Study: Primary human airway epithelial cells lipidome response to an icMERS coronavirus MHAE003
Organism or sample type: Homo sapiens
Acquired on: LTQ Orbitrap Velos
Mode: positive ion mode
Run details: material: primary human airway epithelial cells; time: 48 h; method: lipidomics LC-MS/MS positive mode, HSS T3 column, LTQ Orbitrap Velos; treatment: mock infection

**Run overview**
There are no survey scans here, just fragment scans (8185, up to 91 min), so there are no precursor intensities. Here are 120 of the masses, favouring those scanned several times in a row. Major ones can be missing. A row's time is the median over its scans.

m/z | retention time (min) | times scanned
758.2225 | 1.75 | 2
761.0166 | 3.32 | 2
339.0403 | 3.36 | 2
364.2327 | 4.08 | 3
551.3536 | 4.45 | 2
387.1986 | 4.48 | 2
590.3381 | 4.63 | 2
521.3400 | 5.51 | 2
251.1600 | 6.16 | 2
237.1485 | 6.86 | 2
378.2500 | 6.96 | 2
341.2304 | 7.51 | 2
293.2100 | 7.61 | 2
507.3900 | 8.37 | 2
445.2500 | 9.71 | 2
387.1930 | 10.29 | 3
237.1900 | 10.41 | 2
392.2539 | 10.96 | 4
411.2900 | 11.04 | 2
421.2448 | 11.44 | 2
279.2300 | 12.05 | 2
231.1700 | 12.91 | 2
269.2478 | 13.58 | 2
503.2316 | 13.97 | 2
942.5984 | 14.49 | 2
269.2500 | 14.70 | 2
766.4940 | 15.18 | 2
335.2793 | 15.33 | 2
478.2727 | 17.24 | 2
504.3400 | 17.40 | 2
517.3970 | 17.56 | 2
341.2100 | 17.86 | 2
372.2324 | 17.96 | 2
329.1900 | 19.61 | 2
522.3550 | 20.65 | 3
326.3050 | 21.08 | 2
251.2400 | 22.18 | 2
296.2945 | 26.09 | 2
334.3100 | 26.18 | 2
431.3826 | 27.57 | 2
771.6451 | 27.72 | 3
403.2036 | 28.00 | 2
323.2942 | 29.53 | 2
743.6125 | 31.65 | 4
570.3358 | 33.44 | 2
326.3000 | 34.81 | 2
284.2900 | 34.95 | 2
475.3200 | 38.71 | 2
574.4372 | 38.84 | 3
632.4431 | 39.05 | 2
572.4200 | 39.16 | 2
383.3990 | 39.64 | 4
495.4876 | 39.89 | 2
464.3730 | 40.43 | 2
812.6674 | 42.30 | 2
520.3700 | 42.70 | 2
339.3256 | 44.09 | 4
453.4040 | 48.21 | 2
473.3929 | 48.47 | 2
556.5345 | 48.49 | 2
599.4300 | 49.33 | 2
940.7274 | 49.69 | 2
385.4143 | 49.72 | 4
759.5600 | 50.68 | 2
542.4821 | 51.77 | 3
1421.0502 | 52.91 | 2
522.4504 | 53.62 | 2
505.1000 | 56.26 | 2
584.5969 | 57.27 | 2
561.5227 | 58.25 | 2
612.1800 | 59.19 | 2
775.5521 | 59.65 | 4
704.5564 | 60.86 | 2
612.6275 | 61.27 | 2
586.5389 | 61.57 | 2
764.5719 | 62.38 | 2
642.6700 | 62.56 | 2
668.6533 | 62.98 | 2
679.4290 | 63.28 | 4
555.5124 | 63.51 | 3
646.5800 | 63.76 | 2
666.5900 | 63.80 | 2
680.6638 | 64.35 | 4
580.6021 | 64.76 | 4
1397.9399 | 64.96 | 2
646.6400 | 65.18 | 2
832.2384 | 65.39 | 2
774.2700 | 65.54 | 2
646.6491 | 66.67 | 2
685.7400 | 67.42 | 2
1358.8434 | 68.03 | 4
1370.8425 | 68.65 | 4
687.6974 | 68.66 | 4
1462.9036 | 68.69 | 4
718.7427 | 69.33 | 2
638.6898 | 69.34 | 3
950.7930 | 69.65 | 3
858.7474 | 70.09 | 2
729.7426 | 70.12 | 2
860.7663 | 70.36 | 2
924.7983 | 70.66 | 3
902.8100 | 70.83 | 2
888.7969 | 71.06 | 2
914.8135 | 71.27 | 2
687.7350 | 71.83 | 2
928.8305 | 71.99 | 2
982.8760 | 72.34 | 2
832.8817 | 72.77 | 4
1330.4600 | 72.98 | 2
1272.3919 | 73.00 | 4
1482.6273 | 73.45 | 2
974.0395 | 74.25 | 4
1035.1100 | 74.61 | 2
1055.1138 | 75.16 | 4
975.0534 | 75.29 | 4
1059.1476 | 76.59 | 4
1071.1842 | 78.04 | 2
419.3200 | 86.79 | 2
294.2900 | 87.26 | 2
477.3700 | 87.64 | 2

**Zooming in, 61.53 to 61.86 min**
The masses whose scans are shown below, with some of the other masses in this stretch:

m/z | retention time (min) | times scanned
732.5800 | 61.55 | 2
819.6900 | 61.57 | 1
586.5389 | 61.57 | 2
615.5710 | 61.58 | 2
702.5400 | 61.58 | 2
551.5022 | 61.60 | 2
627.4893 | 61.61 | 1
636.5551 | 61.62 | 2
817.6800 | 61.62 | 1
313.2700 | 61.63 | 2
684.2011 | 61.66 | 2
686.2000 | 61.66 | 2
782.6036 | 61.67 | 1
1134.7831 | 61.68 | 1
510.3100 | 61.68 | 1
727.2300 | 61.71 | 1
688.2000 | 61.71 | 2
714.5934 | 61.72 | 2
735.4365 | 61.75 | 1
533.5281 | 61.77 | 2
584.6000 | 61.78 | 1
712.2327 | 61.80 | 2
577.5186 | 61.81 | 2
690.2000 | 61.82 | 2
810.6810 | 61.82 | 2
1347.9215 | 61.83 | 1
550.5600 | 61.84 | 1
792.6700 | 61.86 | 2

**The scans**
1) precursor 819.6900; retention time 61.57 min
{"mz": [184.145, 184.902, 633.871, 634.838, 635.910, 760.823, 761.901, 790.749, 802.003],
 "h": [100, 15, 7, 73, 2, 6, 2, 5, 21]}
Tentative composition C46H96N2O7P+. This scan alone may not settle the call.

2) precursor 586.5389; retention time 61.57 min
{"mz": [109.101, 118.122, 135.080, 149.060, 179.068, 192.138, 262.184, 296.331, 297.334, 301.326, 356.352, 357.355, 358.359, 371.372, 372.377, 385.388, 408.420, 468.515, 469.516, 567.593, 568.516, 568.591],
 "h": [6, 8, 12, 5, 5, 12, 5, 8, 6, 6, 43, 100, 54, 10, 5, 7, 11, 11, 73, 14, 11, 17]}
Tentative composition C35H72NO5+.

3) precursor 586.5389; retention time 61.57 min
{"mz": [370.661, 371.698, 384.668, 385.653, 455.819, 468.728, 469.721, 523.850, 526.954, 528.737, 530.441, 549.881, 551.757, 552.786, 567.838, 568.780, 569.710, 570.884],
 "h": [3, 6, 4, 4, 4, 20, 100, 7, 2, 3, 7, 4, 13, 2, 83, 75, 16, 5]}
Tentative composition C35H72NO5+. This scan alone may not settle the call. Much of the strong signal is not assigned to this ion.

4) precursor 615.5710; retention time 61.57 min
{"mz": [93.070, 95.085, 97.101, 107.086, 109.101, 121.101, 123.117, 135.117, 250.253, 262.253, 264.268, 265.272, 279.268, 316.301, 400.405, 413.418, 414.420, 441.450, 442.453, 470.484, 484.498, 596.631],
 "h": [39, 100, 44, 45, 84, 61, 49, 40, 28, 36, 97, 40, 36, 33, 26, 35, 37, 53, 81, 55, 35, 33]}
Tentative composition C41H75O3+.
Structure candidates for C41H74O3 [M+H]+, most likely first: CCCCCC=CCC=CCCCCCCCCC1(CCCCCCCCC=CCC=CCCCCC)OCC(CCO)O1 0.38 | other 0.62

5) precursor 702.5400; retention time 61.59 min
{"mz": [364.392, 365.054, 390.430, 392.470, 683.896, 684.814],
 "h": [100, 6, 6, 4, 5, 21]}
Ion C39H77NO7P+, likely [M+H]+ of C39H76NO7P; structure open. Class: Glycerophospholipids. This scan alone may not settle the call.

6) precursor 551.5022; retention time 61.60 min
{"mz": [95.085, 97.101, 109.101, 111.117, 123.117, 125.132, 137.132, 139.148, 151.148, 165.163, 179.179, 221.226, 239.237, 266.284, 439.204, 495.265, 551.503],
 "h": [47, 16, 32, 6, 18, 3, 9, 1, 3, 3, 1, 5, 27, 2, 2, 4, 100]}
Ion formula C35H67O4+; adduct and structure open. Class: Glycerolipids.

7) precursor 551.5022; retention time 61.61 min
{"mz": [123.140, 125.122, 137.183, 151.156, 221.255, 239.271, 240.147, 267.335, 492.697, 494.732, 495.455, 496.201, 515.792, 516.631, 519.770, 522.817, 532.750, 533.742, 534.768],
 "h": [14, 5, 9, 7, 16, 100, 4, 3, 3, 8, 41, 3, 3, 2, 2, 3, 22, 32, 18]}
Tentative composition C35H67O4+.

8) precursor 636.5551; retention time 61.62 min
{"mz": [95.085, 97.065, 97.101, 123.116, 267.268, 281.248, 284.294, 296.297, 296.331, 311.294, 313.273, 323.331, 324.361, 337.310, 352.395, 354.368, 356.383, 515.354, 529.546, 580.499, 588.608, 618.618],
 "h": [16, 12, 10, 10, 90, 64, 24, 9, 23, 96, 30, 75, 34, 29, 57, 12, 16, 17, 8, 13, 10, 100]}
Tentative composition C39H74NO5+.

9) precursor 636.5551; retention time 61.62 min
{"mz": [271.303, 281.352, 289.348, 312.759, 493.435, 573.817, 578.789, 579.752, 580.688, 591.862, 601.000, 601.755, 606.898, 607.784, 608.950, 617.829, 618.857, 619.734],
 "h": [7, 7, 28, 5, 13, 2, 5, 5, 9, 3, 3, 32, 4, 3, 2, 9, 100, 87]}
Tentative composition C39H74NO5+. This scan alone may not settle the call.

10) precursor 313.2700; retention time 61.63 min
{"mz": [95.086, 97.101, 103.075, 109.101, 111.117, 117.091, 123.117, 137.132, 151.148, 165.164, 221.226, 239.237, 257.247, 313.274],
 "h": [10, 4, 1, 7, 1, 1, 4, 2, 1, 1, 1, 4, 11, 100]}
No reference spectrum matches. No confident formula. Fragments with one fitting formula: 111.117 C8H15+, 109.101 C8H13+, 97.101 C7H13+, 95.086 C7H11+.

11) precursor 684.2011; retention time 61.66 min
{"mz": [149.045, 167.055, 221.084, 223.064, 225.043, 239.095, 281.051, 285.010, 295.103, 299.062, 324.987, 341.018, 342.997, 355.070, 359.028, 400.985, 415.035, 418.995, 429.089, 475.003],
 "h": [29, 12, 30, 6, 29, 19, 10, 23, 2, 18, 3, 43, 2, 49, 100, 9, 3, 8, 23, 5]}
Likely siloxane background ion.

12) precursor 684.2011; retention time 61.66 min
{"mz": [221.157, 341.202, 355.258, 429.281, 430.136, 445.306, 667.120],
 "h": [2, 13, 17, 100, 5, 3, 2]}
Likely siloxane background ion. This scan alone may not settle the call.

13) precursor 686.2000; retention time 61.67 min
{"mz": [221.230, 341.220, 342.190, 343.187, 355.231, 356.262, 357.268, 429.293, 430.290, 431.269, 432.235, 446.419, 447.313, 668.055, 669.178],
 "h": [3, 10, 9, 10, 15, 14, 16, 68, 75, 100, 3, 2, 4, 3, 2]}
Likely siloxane background ion. This scan alone may not settle the call.

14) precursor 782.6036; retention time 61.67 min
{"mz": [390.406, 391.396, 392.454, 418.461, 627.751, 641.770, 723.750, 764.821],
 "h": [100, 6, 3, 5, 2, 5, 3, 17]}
Tentative composition C45H85NO7P+. This scan alone may not settle the call.

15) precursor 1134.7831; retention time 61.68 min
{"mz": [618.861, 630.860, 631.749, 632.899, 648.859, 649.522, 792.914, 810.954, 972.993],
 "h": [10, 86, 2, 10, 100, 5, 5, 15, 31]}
Ion formula C60H112NO18+; adduct and structure open. This scan alone may not settle the call. Much of the strong signal is not assigned to this ion.

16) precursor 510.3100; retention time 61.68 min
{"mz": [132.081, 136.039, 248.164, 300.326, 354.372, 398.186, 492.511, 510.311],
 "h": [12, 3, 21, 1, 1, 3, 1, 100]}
[M+H]+ of C33H39N3O2, probably Cyasorb, CCCCCCCCOc1ccc(-c2nc(-c3ccc(C)cc3C)nc(-c3ccc(C)cc3C)n2)c(O)c1. Class: Phenol ethers.
Structure candidates for C33H39N3O2 [M+H]+, most likely first: Cyasorb, CCCCCCCCOc1ccc(-c2nc(-c3ccc(C)cc3C)nc(-c3ccc(C)cc3C)n2)c(O)c1 0.82 | CCCCC(CC)COc1ccc(-c2nc(-c3ccc(C)cc3C)nc(-c3ccc(C)cc3C)n2)c(O)c1 0.03 | other 0.15

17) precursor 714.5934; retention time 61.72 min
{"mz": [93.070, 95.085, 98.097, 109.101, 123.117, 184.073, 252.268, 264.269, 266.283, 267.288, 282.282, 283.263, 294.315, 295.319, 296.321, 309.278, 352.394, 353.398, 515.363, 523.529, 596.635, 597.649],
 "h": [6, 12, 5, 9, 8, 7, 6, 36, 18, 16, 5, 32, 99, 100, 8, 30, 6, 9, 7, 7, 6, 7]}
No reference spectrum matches. No confident formula. Fragments with one fitting formula: 123.117 C9H15+, 109.101 C8H13+, 95.085 C7H11+, 93.070 C7H9+.

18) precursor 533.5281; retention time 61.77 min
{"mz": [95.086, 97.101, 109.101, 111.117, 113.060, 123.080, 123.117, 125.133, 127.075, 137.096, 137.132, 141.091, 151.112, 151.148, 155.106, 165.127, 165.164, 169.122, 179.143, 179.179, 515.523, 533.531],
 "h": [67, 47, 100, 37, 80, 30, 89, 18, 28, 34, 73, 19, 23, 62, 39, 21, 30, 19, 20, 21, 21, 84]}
Ion C36H69O2+, likely [M+H]+ of C36H68O2; structure open.

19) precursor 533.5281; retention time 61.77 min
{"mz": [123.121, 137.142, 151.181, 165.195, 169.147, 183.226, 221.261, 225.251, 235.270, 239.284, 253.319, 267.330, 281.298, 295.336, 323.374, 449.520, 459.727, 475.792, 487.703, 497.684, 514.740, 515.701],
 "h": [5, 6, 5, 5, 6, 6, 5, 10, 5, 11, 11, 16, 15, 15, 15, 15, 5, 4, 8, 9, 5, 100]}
Ion formula C36H69O2+; adduct and structure open. This scan alone may not settle the call. Much of the strong signal is not assigned to this ion.

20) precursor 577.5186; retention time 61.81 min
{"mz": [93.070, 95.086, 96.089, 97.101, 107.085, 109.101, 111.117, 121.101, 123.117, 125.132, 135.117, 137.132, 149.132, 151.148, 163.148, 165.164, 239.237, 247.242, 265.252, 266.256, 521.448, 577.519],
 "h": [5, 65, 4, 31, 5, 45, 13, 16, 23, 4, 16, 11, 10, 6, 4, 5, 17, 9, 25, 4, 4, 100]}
Ion formula C37H69O4+; adduct and structure open. Class: Glycerolipids.

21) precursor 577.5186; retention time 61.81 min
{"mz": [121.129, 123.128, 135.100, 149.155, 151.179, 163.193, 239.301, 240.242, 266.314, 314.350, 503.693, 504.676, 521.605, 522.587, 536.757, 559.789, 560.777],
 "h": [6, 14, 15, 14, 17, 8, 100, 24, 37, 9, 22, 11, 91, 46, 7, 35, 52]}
Ion formula C37H69O4+; adduct and structure open. This scan alone may not settle the call.

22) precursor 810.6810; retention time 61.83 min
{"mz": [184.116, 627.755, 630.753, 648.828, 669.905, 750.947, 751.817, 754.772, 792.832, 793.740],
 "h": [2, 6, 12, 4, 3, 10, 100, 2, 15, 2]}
Tentative composition C48H92NO8+. This ion alone may not settle the call. Much of the strong signal is not assigned to this ion.

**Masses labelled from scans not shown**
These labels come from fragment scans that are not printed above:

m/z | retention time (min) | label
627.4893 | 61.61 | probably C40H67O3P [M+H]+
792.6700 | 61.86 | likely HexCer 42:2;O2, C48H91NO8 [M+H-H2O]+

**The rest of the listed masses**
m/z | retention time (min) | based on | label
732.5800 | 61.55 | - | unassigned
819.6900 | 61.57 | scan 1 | tentatively C46H96N2O7P+
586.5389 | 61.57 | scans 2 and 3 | tentatively C35H72NO5+
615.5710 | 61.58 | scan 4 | tentatively C41H75O3+
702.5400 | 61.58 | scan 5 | probably C39H76NO7P [M+H]+
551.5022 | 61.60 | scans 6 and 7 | C35H67O4+
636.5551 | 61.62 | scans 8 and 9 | tentatively C39H74NO5+
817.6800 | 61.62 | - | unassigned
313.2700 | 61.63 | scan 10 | unassigned
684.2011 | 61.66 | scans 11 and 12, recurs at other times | probably a siloxane background ion (perhaps background, or a peak's tail)
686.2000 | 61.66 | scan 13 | probably a siloxane background ion
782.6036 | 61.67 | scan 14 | tentatively C45H85NO7P+
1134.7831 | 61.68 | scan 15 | probably C60H112NO18+ (the spectrum may be mixed)
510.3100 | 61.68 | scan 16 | likely Cyasorb, C33H39N3O2 [M+H]+, usually a lab contaminant
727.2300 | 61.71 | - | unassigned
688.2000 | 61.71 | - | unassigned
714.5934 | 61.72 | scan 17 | unassigned
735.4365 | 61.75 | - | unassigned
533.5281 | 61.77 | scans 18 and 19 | probably C36H68O2 [M+H]+
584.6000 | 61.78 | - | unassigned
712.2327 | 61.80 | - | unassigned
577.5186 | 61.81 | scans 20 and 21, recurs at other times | C37H69O4+ (perhaps background, or a peak's tail)
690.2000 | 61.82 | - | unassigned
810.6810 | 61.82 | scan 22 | tentatively C48H92NO8+ (the spectrum may be mixed)
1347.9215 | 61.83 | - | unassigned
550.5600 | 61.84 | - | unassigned